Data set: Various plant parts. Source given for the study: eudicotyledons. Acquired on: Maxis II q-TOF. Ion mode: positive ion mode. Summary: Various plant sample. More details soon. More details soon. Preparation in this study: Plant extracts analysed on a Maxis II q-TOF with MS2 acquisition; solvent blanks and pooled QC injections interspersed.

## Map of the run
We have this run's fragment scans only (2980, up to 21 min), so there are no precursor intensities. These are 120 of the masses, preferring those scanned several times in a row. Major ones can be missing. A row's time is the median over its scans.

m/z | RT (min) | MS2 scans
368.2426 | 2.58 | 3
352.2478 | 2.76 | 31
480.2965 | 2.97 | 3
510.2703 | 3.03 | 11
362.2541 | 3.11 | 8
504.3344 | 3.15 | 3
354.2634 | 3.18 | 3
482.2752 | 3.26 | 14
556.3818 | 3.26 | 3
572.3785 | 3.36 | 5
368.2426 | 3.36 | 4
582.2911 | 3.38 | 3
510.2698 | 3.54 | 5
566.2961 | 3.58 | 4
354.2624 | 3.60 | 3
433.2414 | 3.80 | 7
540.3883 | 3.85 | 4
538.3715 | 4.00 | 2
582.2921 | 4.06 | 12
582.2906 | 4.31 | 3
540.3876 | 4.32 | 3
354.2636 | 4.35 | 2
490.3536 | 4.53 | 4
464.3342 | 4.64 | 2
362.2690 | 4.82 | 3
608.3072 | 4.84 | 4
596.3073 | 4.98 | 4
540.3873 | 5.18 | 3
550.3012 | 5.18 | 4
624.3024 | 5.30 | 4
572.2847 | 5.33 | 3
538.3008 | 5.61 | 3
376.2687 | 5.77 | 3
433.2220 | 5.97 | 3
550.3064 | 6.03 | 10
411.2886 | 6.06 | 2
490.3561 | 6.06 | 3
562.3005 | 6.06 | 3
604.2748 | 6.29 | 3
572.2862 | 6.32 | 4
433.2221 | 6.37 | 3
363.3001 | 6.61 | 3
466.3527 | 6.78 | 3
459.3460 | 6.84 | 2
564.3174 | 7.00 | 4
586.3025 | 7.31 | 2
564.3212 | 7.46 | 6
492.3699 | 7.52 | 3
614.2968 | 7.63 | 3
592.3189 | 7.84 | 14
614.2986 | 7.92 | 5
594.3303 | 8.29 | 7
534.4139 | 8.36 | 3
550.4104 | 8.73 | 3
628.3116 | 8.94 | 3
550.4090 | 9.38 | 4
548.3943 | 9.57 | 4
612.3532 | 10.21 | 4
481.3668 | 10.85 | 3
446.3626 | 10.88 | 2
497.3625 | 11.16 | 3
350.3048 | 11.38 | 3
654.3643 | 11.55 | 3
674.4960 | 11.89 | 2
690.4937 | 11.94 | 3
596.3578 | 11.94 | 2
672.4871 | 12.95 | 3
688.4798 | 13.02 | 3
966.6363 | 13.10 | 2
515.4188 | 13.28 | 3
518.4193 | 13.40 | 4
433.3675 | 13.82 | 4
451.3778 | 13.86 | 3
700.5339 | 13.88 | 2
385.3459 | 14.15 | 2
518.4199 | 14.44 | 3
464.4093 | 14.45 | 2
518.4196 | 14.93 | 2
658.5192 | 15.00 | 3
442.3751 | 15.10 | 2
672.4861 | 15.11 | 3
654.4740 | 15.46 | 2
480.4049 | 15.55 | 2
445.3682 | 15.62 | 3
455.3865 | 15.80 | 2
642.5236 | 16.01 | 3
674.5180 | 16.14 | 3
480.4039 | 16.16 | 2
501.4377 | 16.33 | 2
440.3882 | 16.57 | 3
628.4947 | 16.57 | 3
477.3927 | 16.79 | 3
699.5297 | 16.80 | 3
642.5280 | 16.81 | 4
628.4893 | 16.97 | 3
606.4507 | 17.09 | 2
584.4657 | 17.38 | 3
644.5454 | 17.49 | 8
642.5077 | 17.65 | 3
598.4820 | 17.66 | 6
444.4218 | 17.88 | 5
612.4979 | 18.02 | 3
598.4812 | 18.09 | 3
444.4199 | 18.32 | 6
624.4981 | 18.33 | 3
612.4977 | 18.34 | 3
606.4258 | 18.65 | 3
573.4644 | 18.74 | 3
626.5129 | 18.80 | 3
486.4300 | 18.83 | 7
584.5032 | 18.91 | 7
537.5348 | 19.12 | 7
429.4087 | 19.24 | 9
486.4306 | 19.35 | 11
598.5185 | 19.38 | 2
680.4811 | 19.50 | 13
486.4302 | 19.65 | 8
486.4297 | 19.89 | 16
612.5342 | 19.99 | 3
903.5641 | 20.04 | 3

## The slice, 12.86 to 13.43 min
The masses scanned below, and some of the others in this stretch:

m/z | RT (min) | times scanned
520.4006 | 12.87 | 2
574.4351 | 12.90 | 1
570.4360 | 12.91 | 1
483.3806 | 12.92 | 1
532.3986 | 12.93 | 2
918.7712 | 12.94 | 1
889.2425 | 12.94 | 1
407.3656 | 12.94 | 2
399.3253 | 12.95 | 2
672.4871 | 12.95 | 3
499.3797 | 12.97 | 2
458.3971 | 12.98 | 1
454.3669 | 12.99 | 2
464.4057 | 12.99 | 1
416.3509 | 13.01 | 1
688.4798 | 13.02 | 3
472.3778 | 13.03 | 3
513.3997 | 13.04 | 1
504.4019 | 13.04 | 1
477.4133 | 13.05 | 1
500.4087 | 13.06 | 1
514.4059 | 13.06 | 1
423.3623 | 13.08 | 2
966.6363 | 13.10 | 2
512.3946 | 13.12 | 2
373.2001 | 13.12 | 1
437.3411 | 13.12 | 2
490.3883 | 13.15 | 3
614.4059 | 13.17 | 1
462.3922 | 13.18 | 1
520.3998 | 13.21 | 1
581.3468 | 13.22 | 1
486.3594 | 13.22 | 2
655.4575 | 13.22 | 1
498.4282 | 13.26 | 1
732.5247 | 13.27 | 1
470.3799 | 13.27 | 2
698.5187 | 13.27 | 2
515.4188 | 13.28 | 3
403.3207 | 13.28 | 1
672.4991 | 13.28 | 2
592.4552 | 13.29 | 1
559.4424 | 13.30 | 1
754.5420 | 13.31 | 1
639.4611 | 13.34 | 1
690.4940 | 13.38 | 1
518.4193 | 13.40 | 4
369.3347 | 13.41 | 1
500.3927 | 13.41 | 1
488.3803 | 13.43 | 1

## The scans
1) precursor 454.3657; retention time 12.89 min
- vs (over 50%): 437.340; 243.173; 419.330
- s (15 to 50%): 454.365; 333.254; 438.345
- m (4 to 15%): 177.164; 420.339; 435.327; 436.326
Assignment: Ion C30H48NO2+, likely [M+NH4]+ of C30H44O2; structure open. (p = 0.92).
Peak assignments:
  454.365 = precursor
  437.340 = C30H45O2+ (loss of NH3)
  419.330 = C30H43O+ (loss of H2O + NH3)
  243.173 = C17H23O+
  177.164 = C13H21+

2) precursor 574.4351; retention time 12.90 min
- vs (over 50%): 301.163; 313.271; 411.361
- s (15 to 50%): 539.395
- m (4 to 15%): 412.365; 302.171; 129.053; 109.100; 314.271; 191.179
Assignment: Best ion formula, uncertain: C31H60NO8+.
Peak assignments:
  539.395 = C31H55O7+ (loss of H2O + NH3)
  411.361 = C29H47O+
  314.271 = C18H36NO3+
  313.271 = C19H37O3+
  301.163 = C15H25O6+
  129.053 = C6H9O3+
  109.100 = C8H13+

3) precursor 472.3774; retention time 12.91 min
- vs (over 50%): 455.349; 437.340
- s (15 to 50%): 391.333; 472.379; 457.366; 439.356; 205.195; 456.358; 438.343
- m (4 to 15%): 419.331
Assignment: Ion C30H50NO3+, likely [M+NH4]+ of C30H46O3; structure open. (p = 0.93).
Peak assignments:
  472.379 = precursor
  455.349 = C30H47O3+ (loss of NH3)
  437.340 = C30H45O2+ (loss of H2O + NH3)
  419.331 = C30H43O+ (loss of 2 H2O + NH3)
  391.333 = C29H43+
  205.195 = C15H25+

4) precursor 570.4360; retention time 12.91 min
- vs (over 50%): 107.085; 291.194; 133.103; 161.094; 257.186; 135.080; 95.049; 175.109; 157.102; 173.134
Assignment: Ion C32H60NO7+, likely [M+NH4]+ of C32H56O7; structure open. A better scan would help confirm this. (p = 0.90).
Peak assignments:
  291.194 = C18H27O3+
  173.134 = C13H17+
  161.094 = C11H13O+
  157.102 = C12H13+
  135.080 = C9H11O+
  107.085 = C8H11+
  95.049 = C6H7O+

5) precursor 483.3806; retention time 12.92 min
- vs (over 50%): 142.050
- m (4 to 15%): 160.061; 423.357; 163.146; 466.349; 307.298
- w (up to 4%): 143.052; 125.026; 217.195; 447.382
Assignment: Best ion formula, uncertain: C32H51O3+. This ion alone may not settle the call. Much of the strong signal is not assigned to this ion.

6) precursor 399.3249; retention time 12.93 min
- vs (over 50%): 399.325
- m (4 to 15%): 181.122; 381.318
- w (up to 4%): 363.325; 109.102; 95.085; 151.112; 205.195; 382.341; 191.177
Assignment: Best ion formula, uncertain: C27H43O2+. (p = 0.80).
Peak assignments:
  399.325 = precursor
  381.318 = C27H41O+ (loss of H2O)
  205.195 = C15H25+ (loss of C12H18O2)
  181.122 = C11H17O2+
  151.112 = C10H15O+
  109.102 = C8H13+
  95.085 = C7H11+

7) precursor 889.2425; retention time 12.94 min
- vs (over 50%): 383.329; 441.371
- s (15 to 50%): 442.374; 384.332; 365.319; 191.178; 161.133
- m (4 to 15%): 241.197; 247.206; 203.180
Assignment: No confident match or formula.

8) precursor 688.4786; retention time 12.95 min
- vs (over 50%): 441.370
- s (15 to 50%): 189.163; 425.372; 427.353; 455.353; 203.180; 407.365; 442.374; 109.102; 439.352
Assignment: Fragments with one fitting formula: 109.102 C8H13+.

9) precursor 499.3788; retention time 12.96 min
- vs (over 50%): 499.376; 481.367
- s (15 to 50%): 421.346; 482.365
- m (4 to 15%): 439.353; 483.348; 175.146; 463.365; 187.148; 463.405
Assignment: Best ion formula, uncertain: C32H51O4+. (p = 0.81).
Peak assignments:
  499.376 = precursor
  483.348 = C31H47O4+ (loss of CH4)
  481.367 = C32H49O3+ (loss of H2O)
  439.353 = C30H47O2+ (loss of C2H4O2)
  421.346 = C30H45O+ (loss of C2H6O3)
  187.148 = C14H19+
  175.146 = C13H19+

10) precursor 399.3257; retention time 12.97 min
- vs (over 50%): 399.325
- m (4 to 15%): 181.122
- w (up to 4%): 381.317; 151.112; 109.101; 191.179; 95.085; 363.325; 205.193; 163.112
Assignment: Best ion formula, uncertain: C27H43O2+. (p = 0.80).
Peak assignments:
  399.325 = precursor
  381.317 = C27H41O+ (loss of H2O)
  205.193 = C15H25+ (loss of C12H18O2)
  181.122 = C11H17O2+
  163.112 = C11H15O+
  151.112 = C10H15O+
  109.101 = C8H13+
  95.085 = C7H11+

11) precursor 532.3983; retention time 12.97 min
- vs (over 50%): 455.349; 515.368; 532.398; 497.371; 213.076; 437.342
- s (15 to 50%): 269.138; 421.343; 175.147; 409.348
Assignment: Best ion formula, uncertain: C32H54NO5+. (p = 0.57).
Peak assignments:
  532.398 = precursor
  515.368 = C32H51O5+ (loss of NH3)
  455.349 = C30H47O3+ (loss of C2H7NO2)
  437.342 = C30H45O2+
  421.343 = C30H45O+
  409.348 = C29H45O+ (loss of C3H9NO4)
  269.138 = C14H21O5+
  213.076 = C10H13O5+
  175.147 = C13H19+
Possible structures for C32H50O5 [M+NH4]+ (probability):
  2alpha-hydroxy-3beta-acetyloxy-betulic acid, C=C(C)C1CCC2(C(=O)O)CCC3(C)C(CCC4C5(C)CC(O)C(OC(C)=O)C(C)(C)C5CCC43C)C12 13%
  COC(=O)C12CCC(C)C(C)C1C1=CCC3C4(C)CCC(O)C(C)(C(=O)OC)C4CCC3(C)C1(C)CC2 4%
  C=C(C)C1CCC2(C(=O)O)CCC3(C)C(CCC4C5(C)CCC(O)C(C)(COC(C)=O)C5CCC43C)C12 4%
  none of these 79%

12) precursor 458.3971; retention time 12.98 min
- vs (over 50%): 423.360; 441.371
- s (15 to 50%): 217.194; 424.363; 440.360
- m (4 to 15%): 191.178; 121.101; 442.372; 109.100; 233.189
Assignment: Ion C30H52NO2+, likely [M+NH4]+ of C30H48O2; structure open. (p = 0.98).
Peak assignments:
  441.371 = C30H49O2+ (loss of NH3)
  423.360 = C30H47O+ (loss of H2O + NH3)
  233.189 = C16H25O+
  217.194 = C16H25+
  109.100 = C8H13+

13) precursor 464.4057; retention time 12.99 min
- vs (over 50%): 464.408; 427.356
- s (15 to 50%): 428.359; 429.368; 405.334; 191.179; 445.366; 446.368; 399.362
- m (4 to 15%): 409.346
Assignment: Best ion formula, uncertain: C29H54NO3+. This ion alone may not settle the call. (p = 0.66).
Peak assignments:
  464.408 = precursor
  429.368 = C29H49O2+ (loss of H2O + NH3)
  405.334 = C26H45O3+ (loss of C3H9N)
  399.362 = C28H47O+

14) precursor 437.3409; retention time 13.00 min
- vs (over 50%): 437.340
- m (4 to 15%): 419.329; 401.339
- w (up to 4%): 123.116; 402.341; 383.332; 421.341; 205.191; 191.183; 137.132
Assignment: Best ion formula, uncertain: C30H45O2+.

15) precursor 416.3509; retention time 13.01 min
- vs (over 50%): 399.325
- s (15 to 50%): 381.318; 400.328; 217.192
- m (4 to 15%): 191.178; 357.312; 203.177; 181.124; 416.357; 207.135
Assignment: Losses from the precursor: NH3 to 399.325. Candidate ion formulas, none certain: C27H46NO2+, score 0.89. Assuming C27H46NO2+: fragments: 399.325 C27H43O2+, 381.318 C27H41O+, 357.312 C25H41O+, 217.192 C16H25+, 181.124 C11H17O2+.

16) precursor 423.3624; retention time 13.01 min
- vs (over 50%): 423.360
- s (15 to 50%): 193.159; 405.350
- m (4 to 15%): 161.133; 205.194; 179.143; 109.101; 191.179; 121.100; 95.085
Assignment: Ion formula C30H47O+; adduct and structure open. (p = 1.00).
Peak assignments:
  423.360 = precursor
  405.350 = C30H45+ (loss of H2O)
  205.194 = C15H25+
  193.159 = C13H21O+
  179.143 = C12H19O+
  109.101 = C8H13+
  95.085 = C7H11+

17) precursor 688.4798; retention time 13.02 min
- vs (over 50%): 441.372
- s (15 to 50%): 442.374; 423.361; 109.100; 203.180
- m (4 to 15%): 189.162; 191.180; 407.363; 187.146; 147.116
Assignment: Best ion formula, uncertain: C38H67NNaO8+. This ion alone may not settle the call. (p = 0.63).
Peak assignments:
  147.116 = C11H15+

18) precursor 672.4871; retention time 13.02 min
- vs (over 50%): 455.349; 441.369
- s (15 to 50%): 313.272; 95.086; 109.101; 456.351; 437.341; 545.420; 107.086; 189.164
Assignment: Fragments with one fitting formula: 107.086 C8H11+, 95.086 C7H11+. Candidate ion formulas, none certain: C40H66NO7+, score 0.13.

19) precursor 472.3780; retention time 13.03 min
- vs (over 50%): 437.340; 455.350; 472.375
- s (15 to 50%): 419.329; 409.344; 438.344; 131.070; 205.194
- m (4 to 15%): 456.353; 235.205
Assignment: Ion C30H50NO3+, likely [M+NH4]+ of C30H46O3; structure open. (p = 0.93).
Peak assignments:
  472.375 = precursor
  455.350 = C30H47O3+ (loss of NH3)
  437.340 = C30H45O2+ (loss of H2O + NH3)
  419.329 = C30H43O+ (loss of 2 H2O + NH3)
  409.344 = C29H45O+ (loss of CH5NO2)
  235.205 = C16H27O+
  205.194 = C15H25+
  131.070 = C6H11O3+

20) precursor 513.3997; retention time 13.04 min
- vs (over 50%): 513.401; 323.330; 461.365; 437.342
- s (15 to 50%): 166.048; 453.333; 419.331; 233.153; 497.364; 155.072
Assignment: Best ion formula, uncertain: C32H53N2O3+. This ion alone may not settle the call. (p = 0.75).
Peak assignments:
  513.401 = precursor
  453.333 = C30H45O3+ (loss of C2H8N2)
  437.342 = C30H45O2+ (loss of C2H8N2O)
  323.330 = C22H43O+ (loss of C10H10N2O2)
  233.153 = C15H21O2+
  166.048 = C8H8NO3+
  155.072 = C8H11O3+

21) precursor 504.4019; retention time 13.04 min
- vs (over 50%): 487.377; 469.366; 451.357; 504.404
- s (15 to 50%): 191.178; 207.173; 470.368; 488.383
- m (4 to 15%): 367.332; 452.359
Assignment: Ion C31H54NO4+, likely [M+NH4]+ of C31H50O4; structure open. (p = 0.94).
Peak assignments:
  504.404 = precursor
  487.377 = C31H51O4+ (loss of NH3)
  469.366 = C31H49O3+ (loss of H2O + NH3)
  451.357 = C31H47O2+ (loss of 2 H2O + NH3)
  367.332 = C27H43+ (loss of C4H11NO4)
  207.173 = C14H23O+

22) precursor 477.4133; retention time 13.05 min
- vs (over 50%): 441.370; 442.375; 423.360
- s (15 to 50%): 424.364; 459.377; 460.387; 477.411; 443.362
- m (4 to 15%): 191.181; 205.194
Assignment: Ion C30H54NO3+, likely [M+NH4]+ of C30H50O3; structure open. What was isolated is the M+1 isotope of that ion. (p = 0.82)

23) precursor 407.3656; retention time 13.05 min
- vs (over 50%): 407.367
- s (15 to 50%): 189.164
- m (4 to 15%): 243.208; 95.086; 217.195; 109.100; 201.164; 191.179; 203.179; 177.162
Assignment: Ion formula C30H47+; adduct and structure open. (p = 0.96).
Peak assignments:
  407.367 = precursor
  243.208 = C18H27+ (loss of C12H20)
  217.195 = C16H25+ (loss of C14H22)
  201.164 = C15H21+
  177.162 = C13H21+
  109.100 = C8H13+
  95.086 = C7H11+
Possible structures for C30H50O2 [M+H-2H2O]+ (probability):
  Betulin, C=C(C)C1CCC2(CO)CCC3(C)C(CCC4C5(C)CCC(O)C(C)(C)C5CCC43C)C12 13%
  none of these 87%

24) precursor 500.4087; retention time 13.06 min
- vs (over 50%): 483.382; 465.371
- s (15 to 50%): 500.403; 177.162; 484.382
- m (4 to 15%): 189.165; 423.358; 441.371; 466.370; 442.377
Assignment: Ion C32H54NO3+, likely [M+NH4]+ of C32H50O3; structure open. (p = 0.91).
Peak assignments:
  500.403 = precursor
  483.382 = C32H51O3+ (loss of NH3)
  466.370 = C31H48NO2+
  465.371 = C32H49O2+ (loss of H2O + NH3)
  441.371 = C30H49O2+ (loss of C2H5NO)
  423.358 = C30H47O+ (loss of C2H7NO2)
  177.162 = C13H21+

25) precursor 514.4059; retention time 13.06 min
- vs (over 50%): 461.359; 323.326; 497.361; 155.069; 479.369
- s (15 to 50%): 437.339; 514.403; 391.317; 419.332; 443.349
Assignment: Losses from the precursor: H2O + NH3 to 479.369.

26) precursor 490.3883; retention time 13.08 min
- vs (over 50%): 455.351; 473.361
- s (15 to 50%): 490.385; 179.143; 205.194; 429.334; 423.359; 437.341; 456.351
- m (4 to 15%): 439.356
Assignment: Ion formula C30H52NO4+; adduct and structure open. (p = 1.00).
Peak assignments:
  490.385 = precursor
  473.361 = C30H49O4+ (loss of NH3)
  456.351 = C29H46NO3+
  455.351 = C30H47O3+ (loss of H2O + NH3)
  437.341 = C30H45O2+ (loss of 2 H2O + NH3)
  429.334 = C28H45O3+ (loss of C2H7NO)
  205.194 = C15H25+
  179.143 = C12H19O+

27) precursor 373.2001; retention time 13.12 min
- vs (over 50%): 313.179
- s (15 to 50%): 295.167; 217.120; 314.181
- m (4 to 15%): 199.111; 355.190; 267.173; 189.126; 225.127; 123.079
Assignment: Ion C22H29O5+, likely [M+H]+ of C22H28O5; structure open. (p = 0.83).
Peak assignments:
  355.190 = C22H27O4+ (loss of H2O)
  313.179 = C20H25O3+ (loss of C2H4O2)
  295.167 = C20H23O2+ (loss of C2H6O3)
  267.173 = C19H23O+ (loss of C3H6O4)
  225.127 = C16H17O+ (loss of C6H12O4)
  217.120 = C14H17O2+ (loss of C8H12O3)
  199.111 = C14H15O+ (loss of C8H14O4)
  189.126 = C13H17O+ (loss of C9H12O4)
  123.079 = C8H11O+

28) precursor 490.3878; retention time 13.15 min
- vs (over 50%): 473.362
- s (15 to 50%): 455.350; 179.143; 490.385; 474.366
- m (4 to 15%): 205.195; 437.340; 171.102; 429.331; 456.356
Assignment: Best ion formula, uncertain: C30H52NO4+. (p = 0.86).
Peak assignments:
  490.385 = precursor
  473.362 = C30H49O4+ (loss of NH3)
  455.350 = C30H47O3+ (loss of H2O + NH3)
  437.340 = C30H45O2+ (loss of 2 H2O + NH3)
  429.331 = C28H45O3+ (loss of C2H7NO)
  205.195 = C15H25+
  179.143 = C12H19O+
  171.102 = C9H15O3+

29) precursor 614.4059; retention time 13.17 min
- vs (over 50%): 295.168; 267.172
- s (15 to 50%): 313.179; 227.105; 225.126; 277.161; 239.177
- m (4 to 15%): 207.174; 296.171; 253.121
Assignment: Candidate ion formulas, none certain: C36H56NO7+, score 0.26.

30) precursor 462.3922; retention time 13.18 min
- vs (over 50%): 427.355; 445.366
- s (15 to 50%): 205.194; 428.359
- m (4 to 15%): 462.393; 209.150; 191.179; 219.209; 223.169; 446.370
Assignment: Losses from the precursor: NH3 to 445.366, H2O + NH3 to 427.355. Candidate ion formulas, none certain: C29H52NO3+, score 0.87. Assuming C29H52NO3+: peaks explained: 445.366 C29H49O3+, 427.355 C29H47O2+, 223.169 C14H23O2+, 219.209 C16H27+, 205.194 C15H25+.

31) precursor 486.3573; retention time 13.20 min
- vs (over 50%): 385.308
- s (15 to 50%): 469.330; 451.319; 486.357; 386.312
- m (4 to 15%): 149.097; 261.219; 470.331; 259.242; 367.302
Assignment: Ion C30H48NO4+, likely [M+NH4]+ of C30H44O4; structure open. (p = 0.82).
Peak assignments:
  486.357 = precursor
  469.330 = C30H45O4+ (loss of NH3)
  451.319 = C30H43O3+ (loss of H2O + NH3)
  385.308 = C26H41O2+ (loss of C4H7NO2)
  367.302 = C26H39O+ (loss of C4H9NO3)
  261.219 = C18H29O+
  259.242 = C19H31+
  149.097 = C10H13O+

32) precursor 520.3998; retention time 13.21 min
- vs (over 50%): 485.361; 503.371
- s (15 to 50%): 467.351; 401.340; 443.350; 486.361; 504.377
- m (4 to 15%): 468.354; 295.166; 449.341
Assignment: Best ion formula, uncertain: C31H54NO5+. (p = 0.84).
Peak assignments:
  503.371 = C31H51O5+ (loss of NH3)
  486.361 = C30H48NO4+
  485.361 = C31H49O4+ (loss of H2O + NH3)
  467.351 = C31H47O3+ (loss of 2 H2O + NH3)
  449.341 = C31H45O2+
  443.350 = C29H47O3+ (loss of C2H7NO2)
  401.340 = C27H45O2+ (loss of C4H9NO3)

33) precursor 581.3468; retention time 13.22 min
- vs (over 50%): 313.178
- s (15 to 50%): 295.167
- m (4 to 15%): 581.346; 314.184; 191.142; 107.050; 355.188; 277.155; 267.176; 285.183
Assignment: Candidate ion formulas, none certain: C28H54O10P+, score 0.16.

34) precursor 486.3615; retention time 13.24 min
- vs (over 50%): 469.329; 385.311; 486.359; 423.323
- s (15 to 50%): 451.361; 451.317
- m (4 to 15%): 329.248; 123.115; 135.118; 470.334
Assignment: Best ion formula, uncertain: C30H48NO4+. (p = 0.56).
Peak assignments:
  486.359 = precursor
  469.329 = C30H45O4+ (loss of NH3)
  451.317 = C30H43O3+ (loss of H2O + NH3)
  423.323 = C29H43O2+ (loss of CH5NO2)
  385.311 = C26H41O2+ (loss of C4H7NO2)
  329.248 = C22H33O2+ (loss of C8H15NO2)

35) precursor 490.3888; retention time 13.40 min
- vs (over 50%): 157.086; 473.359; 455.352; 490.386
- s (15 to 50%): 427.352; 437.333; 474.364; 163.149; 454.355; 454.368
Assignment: Ion formula C30H52NO4+; adduct and structure open. A better scan would help confirm this. (p = 0.95).
Peak assignments:
  490.386 = precursor
  473.359 = C30H49O4+ (loss of NH3)
  455.352 = C30H47O3+ (loss of H2O + NH3)
  454.368 = C30H48NO2+ (loss of 2 H2O)
  427.352 = C29H47O2+ (loss of CH5NO2)
  157.086 = C8H13O3+

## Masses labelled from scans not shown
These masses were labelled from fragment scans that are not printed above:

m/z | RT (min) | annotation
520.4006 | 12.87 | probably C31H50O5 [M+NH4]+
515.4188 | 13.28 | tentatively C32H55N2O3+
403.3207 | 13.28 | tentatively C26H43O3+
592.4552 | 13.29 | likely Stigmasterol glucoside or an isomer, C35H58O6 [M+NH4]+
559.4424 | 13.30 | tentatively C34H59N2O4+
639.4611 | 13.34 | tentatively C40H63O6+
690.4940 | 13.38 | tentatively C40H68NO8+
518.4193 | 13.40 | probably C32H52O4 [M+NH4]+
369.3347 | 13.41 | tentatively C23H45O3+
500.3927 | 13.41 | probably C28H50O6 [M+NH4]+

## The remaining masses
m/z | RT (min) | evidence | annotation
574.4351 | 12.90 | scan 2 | tentatively C31H60NO8+
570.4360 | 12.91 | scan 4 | probably C32H56O7 [M+NH4]+
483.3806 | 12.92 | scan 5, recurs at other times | tentatively C32H51O3+ (the spectrum may be mixed) (perhaps background, or a peak's tail)
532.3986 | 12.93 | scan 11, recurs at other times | tentatively C32H54NO5+ (perhaps background, or a peak's tail)
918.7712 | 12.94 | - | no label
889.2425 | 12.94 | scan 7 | no label
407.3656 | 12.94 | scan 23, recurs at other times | C30H47+ (perhaps background, or a peak's tail)
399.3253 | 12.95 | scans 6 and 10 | tentatively C27H43O2+
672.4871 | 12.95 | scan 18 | no label
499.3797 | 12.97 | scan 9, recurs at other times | tentatively C32H51O4+ (perhaps background, or a peak's tail)
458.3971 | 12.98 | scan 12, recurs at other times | probably C30H48O2 [M+NH4]+ (perhaps background, or a peak's tail)
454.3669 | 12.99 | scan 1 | probably C30H44O2 [M+NH4]+
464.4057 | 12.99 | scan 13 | tentatively C29H54NO3+
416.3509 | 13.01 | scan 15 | no label
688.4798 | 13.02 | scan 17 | tentatively C38H67NNaO8+
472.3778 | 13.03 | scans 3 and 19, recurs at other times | probably C30H46O3 [M+NH4]+ (perhaps background, or a peak's tail)
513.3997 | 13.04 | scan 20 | tentatively C32H53N2O3+
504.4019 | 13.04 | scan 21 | probably C31H50O4 [M+NH4]+
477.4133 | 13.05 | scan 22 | perhaps an isotope peak of C30H54NO3+
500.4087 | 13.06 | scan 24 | probably C32H50O3 [M+NH4]+
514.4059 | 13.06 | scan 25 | no label
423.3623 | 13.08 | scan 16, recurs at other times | C30H47O+ (perhaps background, or a peak's tail)
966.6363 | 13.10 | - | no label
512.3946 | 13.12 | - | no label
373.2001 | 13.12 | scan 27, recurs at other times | probably C22H28O5 [M+H]+ (perhaps background, or a peak's tail)
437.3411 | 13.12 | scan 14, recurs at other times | tentatively C30H45O2+ (perhaps background, or a peak's tail)
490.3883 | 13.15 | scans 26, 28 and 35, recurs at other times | C30H52NO4+ (perhaps background, or a peak's tail)
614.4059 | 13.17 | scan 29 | no label
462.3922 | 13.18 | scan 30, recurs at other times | no label (perhaps background, or a peak's tail)
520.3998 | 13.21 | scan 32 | tentatively C31H54NO5+
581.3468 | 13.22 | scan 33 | no label
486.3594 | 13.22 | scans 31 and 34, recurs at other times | probably C30H44O4 [M+NH4]+ (perhaps background, or a peak's tail)
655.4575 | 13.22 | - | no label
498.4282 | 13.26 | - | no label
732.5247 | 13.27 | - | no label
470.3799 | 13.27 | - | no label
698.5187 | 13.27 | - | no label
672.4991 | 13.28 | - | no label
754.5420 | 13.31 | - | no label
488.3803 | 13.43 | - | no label